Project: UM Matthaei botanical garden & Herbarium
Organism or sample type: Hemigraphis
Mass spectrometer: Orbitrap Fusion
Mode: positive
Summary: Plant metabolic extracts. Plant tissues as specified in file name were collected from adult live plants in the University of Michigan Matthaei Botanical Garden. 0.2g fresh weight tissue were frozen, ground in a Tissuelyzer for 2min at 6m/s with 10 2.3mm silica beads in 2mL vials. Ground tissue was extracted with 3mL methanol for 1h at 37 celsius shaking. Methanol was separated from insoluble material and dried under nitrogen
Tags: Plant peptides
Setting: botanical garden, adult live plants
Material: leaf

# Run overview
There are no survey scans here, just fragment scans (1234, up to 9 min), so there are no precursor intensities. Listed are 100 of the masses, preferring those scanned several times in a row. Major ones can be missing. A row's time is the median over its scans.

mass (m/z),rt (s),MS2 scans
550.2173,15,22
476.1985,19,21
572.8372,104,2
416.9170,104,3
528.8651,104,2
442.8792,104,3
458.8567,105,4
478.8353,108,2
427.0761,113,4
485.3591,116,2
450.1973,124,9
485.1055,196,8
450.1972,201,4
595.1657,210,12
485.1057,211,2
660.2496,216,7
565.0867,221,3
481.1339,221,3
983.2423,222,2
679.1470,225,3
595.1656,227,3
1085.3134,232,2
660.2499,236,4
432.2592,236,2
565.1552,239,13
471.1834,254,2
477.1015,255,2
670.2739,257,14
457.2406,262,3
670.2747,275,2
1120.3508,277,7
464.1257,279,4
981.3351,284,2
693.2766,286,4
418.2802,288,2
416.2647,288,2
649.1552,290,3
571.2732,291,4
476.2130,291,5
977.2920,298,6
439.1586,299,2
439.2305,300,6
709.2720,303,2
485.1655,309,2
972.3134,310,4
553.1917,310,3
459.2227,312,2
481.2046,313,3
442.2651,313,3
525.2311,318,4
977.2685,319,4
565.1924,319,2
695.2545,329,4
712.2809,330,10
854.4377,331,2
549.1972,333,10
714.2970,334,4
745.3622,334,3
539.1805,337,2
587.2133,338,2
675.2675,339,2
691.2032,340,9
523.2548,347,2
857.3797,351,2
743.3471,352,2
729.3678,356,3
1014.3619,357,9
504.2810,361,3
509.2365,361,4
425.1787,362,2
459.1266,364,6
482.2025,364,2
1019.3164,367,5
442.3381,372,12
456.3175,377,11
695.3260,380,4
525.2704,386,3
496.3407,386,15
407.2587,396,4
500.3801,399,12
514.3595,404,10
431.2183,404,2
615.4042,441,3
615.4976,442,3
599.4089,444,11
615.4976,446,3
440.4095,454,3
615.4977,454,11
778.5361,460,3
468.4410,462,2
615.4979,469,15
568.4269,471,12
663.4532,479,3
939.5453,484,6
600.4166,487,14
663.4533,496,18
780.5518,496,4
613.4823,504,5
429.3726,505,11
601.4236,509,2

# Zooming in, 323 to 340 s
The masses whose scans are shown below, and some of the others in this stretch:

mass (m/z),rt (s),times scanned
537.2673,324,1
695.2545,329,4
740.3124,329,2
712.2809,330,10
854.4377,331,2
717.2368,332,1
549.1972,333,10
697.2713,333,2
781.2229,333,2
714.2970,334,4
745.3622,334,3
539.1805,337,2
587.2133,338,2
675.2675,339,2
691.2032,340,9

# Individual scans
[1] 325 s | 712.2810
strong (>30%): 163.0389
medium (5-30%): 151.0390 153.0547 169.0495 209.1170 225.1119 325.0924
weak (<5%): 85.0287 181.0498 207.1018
Likely formula C33H42O16 ([M+NH4]+, ion C33H46NO16+).
Fragment ions: m/z 325.0924 C15H17O8+ | m/z 225.1119 C12H17O4+ | m/z 209.1170 C12H17O3+ | m/z 169.0495 C8H9O4+ | m/z 163.0389 C9H7O3+ | m/z 153.0547 C8H9O3+ | m/z 151.0390 C8H7O3+

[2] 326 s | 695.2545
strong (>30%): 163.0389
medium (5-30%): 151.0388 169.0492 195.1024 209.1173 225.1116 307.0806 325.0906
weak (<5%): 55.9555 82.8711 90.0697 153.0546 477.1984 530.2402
Comes out with scan 1, and together they fit one molecule, C33H42O16, as [M+NH4]+ there and [M+H]+ here. So this ion is probably C33H43O16+.
Fragment ions: m/z 325.0906 C15H17O8+ | m/z 307.0806 C15H15O7+ | m/z 225.1116 C12H17O4+ | m/z 209.1173 C12H17O3+ | m/z 195.1024 C11H15O3+ | m/z 169.0492 C8H9O4+ | m/z 163.0389 C9H7O3+ | m/z 153.0546 C8H9O3+ | m/z 151.0388 C8H7O3+

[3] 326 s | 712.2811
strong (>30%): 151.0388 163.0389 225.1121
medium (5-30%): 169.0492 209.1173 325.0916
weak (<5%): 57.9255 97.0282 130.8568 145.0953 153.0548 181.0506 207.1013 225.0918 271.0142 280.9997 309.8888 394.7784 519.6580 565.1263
Likely formula C33H42O16 ([M+NH4]+, ion C33H46NO16+).
Fragment ions: m/z 325.0916 C15H17O8+ | m/z 225.1121 C12H17O4+ | m/z 225.0918 C15H13O2+ | m/z 209.1173 C12H17O3+ | m/z 207.1013 C12H15O3+ | m/z 169.0492 C8H9O4+ | m/z 163.0389 C9H7O3+ | m/z 153.0548 C8H9O3+ | m/z 151.0388 C8H7O3+

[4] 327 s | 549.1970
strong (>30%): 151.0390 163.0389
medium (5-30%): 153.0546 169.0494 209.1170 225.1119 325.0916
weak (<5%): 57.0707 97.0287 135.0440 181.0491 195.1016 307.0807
Composition C27H33O12+; not identified further.
Fragment ions: m/z 325.0916 C15H17O8+ | m/z 225.1119 C12H17O4+ | m/z 209.1170 C12H17O3+ | m/z 169.0494 C8H9O4+ | m/z 163.0389 C9H7O3+ | m/z 153.0546 C8H9O3+ | m/z 151.0390 C8H7O3+ | m/z 97.0287 C5H5O2+

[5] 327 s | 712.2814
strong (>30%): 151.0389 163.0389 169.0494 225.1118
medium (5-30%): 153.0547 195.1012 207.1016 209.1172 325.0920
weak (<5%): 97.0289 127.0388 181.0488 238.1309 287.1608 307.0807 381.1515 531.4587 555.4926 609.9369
Likely formula C33H42O16 ([M+NH4]+, ion C33H46NO16+).
Fragment ions: m/z 325.0920 C15H17O8+ | m/z 225.1118 C12H17O4+ | m/z 209.1172 C12H17O3+ | m/z 207.1016 C12H15O3+ | m/z 195.1012 C11H15O3+ | m/z 169.0494 C8H9O4+ | m/z 163.0389 C9H7O3+ | m/z 153.0547 C8H9O3+ | m/z 151.0389 C8H7O3+ | m/z 97.0289 C5H5O2+

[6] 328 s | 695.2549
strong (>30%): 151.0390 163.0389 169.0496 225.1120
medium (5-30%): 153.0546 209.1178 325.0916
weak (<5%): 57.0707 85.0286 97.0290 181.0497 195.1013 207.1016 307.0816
Appears at about the same time as scan 1, and the two masses fit one molecule, C33H42O16, as [M+NH4]+ there and [M+H]+ here. The ion is then C33H43O16+.
Fragment ions: m/z 325.0916 C15H17O8+ | m/z 225.1120 C12H17O4+ | m/z 209.1178 C12H17O3+ | m/z 195.1013 C11H15O3+ | m/z 169.0496 C8H9O4+ | m/z 163.0389 C9H7O3+ | m/z 153.0546 C8H9O3+ | m/z 151.0390 C8H7O3+ | m/z 97.0290 C5H5O2+

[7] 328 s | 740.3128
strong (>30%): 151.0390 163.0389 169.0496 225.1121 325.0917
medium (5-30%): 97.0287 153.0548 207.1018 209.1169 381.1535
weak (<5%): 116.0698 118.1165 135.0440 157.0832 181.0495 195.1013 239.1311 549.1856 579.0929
Best ion formula, uncertain: C35H50NO16+.
Fragment ions: m/z 381.1535 C19H25O8+ | m/z 325.0917 C15H17O8+ | m/z 225.1121 C12H17O4+ | m/z 209.1169 C12H17O3+ | m/z 207.1018 C12H15O3+ | m/z 181.0495 C9H9O4+ | m/z 169.0496 C8H9O4+ | m/z 163.0389 C9H7O3+ | m/z 153.0548 C8H9O3+ | m/z 151.0390 C8H7O3+ | m/z 97.0287 C5H5O2+

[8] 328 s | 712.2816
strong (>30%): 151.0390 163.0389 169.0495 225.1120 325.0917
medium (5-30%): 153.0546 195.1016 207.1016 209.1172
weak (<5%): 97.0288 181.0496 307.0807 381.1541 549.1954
Likely formula C33H42O16 ([M+NH4]+, ion C33H46NO16+).
Fragment ions: m/z 325.0917 C15H17O8+ | m/z 225.1120 C12H17O4+ | m/z 209.1172 C12H17O3+ | m/z 207.1016 C12H15O3+ | m/z 195.1016 C11H15O3+ | m/z 169.0495 C8H9O4+ | m/z 163.0389 C9H7O3+ | m/z 153.0546 C8H9O3+ | m/z 151.0390 C8H7O3+ | m/z 97.0288 C5H5O2+

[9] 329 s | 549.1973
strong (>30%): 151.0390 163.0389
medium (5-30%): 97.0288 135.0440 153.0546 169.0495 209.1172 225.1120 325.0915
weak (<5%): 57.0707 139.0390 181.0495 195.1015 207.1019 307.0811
Composition C27H33O12+; not identified further.
Fragment ions: m/z 325.0915 C15H17O8+ | m/z 225.1120 C12H17O4+ | m/z 209.1172 C12H17O3+ | m/z 169.0495 C8H9O4+ | m/z 163.0389 C9H7O3+ | m/z 153.0546 C8H9O3+ | m/z 151.0390 C8H7O3+ | m/z 135.0440 C8H7O2+ | m/z 97.0288 C5H5O2+

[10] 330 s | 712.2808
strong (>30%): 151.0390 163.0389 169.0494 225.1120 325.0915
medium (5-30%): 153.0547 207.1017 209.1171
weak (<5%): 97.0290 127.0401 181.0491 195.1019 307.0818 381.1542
Likely formula C33H42O16 ([M+NH4]+, ion C33H46NO16+).
Fragment ions: m/z 325.0915 C15H17O8+ | m/z 225.1120 C12H17O4+ | m/z 209.1171 C12H17O3+ | m/z 207.1017 C12H15O3+ | m/z 195.1019 C11H15O3+ | m/z 181.0491 C9H9O4+ | m/z 169.0494 C8H9O4+ | m/z 163.0389 C9H7O3+ | m/z 153.0547 C8H9O3+ | m/z 151.0390 C8H7O3+ | m/z 97.0290 C5H5O2+

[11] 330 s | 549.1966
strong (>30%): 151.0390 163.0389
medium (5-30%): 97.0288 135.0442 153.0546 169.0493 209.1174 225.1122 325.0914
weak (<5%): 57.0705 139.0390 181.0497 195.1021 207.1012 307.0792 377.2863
Composition C27H33O12+; not identified further.
Fragment ions: m/z 325.0914 C15H17O8+ | m/z 225.1122 C12H17O4+ | m/z 209.1174 C12H17O3+ | m/z 169.0493 C8H9O4+ | m/z 163.0389 C9H7O3+ | m/z 153.0546 C8H9O3+ | m/z 151.0390 C8H7O3+ | m/z 135.0442 C8H7O2+ | m/z 97.0288 C5H5O2+

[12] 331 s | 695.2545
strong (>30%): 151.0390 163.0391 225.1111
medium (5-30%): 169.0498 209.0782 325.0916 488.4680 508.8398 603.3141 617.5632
Appears at about the same time as scan 1, and together they fit one molecule, C33H42O16, as [M+NH4]+ there and [M+H]+ here. So this ion is probably C33H43O16+.
Fragment ions: m/z 325.0916 C15H17O8+ | m/z 169.0498 C8H9O4+ | m/z 163.0391 C9H7O3+ | m/z 151.0390 C8H7O3+

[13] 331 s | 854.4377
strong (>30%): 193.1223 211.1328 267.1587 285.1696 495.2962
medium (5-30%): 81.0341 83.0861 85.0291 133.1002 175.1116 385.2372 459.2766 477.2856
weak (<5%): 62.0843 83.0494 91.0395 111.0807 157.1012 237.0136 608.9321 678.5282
Best ion formula, uncertain: C39H68NO19+.
Fragment ions: m/z 495.2962 C27H43O8+ | m/z 477.2856 C27H41O7+ | m/z 385.2372 C24H33O4+ | m/z 285.1696 C15H25O5+ | m/z 267.1587 C15H23O4+ | m/z 211.1328 C12H19O3+ | m/z 193.1223 C12H17O2+ | m/z 175.1116 C12H15O+ | m/z 157.1012 C12H13+ | m/z 111.0807 C7H11O+ | m/z 91.0395 C3H7O3+ | m/z 85.0291 C4H5O2+ | m/z 83.0861 C6H11+ | m/z 81.0341 C5H5O+

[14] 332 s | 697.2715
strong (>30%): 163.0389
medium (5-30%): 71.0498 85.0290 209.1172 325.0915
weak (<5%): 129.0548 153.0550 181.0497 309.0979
Composition C33H45O16+; not identified further.
Fragment ions: m/z 325.0915 C15H17O8+ | m/z 209.1172 C12H17O3+ | m/z 163.0389 C9H7O3+ | m/z 129.0548 C6H9O3+ | m/z 85.0290 C4H5O2+ | m/z 71.0498 C4H7O+

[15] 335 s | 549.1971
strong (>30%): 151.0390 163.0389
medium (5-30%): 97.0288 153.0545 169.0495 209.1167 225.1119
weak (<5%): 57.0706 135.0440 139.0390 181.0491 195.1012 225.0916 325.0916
Composition C27H33O12+; not identified further.
Fragment ions: m/z 225.1119 C12H17O4+ | m/z 209.1167 C12H17O3+ | m/z 169.0495 C8H9O4+ | m/z 163.0389 C9H7O3+ | m/z 153.0545 C8H9O3+ | m/z 151.0390 C8H7O3+ | m/z 135.0440 C8H7O2+ | m/z 97.0288 C5H5O2+

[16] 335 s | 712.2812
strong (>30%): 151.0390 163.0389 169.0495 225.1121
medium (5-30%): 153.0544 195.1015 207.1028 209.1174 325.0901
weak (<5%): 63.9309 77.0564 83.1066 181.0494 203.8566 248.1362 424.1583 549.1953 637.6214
Likely formula C33H42O16 ([M+NH4]+, ion C33H46NO16+).
Fragment ions: m/z 225.1121 C12H17O4+ | m/z 209.1174 C12H17O3+ | m/z 207.1028 C12H15O3+ | m/z 195.1015 C11H15O3+ | m/z 169.0495 C8H9O4+ | m/z 163.0389 C9H7O3+ | m/z 153.0544 C8H9O3+ | m/z 151.0390 C8H7O3+

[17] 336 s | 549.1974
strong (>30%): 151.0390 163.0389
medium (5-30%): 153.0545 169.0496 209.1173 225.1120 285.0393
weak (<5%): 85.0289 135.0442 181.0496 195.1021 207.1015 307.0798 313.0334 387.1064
Composition C27H33O12+; not identified further.
Fragment ions: m/z 285.0393 C15H9O6+ | m/z 225.1120 C12H17O4+ | m/z 209.1173 C12H17O3+ | m/z 169.0496 C8H9O4+ | m/z 163.0389 C9H7O3+ | m/z 153.0545 C8H9O3+ | m/z 151.0390 C8H7O3+

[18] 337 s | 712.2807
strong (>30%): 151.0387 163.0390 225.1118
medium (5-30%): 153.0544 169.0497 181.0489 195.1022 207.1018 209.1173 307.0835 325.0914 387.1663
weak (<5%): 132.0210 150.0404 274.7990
Likely formula C33H42O16 ([M+NH4]+, ion C33H46NO16+).
Fragment ions: m/z 387.1663 C18H27O9+ | m/z 325.0914 C15H17O8+ | m/z 225.1118 C12H17O4+ | m/z 209.1173 C12H17O3+ | m/z 207.1018 C12H15O3+ | m/z 195.1022 C11H15O3+ | m/z 181.0489 C9H9O4+ | m/z 169.0497 C8H9O4+ | m/z 163.0390 C9H7O3+ | m/z 153.0544 C8H9O3+ | m/z 151.0387 C8H7O3+ | m/z 150.0404 C4H8NO5+

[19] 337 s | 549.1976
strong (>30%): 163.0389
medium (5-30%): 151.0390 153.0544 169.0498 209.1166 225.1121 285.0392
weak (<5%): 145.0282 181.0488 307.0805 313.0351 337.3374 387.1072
Composition C27H33O12+; not identified further.
Fragment ions: m/z 285.0392 C15H9O6+ | m/z 225.1121 C12H17O4+ | m/z 209.1166 C12H17O3+ | m/z 169.0498 C8H9O4+ | m/z 163.0389 C9H7O3+ | m/z 153.0544 C8H9O3+ | m/z 151.0390 C8H7O3+

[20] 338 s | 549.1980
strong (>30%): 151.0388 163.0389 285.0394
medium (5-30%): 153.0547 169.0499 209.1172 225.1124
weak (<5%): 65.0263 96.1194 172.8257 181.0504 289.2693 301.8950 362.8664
Composition C27H33O12+; not identified further.
Fragment ions: m/z 285.0394 C15H9O6+ | m/z 225.1124 C12H17O4+ | m/z 209.1172 C12H17O3+ | m/z 169.0499 C8H9O4+ | m/z 163.0389 C9H7O3+ | m/z 153.0547 C8H9O3+ | m/z 151.0388 C8H7O3+

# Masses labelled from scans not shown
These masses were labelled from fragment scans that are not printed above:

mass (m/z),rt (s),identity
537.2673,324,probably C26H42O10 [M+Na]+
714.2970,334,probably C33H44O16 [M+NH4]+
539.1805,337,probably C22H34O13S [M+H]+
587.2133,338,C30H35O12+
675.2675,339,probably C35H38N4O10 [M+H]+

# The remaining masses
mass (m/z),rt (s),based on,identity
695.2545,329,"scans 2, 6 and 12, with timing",probably [M+H]+ of the molecule that gives 712.2809 (C33H42O16)
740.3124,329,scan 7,tentatively C35H50NO16+
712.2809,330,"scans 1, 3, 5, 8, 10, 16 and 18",probably C33H42O16 [M+NH4]+
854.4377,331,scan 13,tentatively C39H68NO19+
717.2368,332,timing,probably [M+Na]+ of the molecule that gives 712.2809 (C33H42O16)
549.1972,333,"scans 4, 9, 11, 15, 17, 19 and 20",C27H33O12+
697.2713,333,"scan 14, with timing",probably [M+H]+ of the molecule that gives 714.2970 (C33H44O16)
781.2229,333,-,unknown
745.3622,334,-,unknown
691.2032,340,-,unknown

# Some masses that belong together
- At 330 s, 3 masses probably come from one molecule, C33H42O16: 712.2809 [M+NH4]+, 695.2545 [M+H]+ and 717.2368 [M+Na]+.
- At 334 s, 2 masses probably come from one molecule, C33H44O16: 714.2970 [M+NH4]+ and 697.2713 [M+H]+.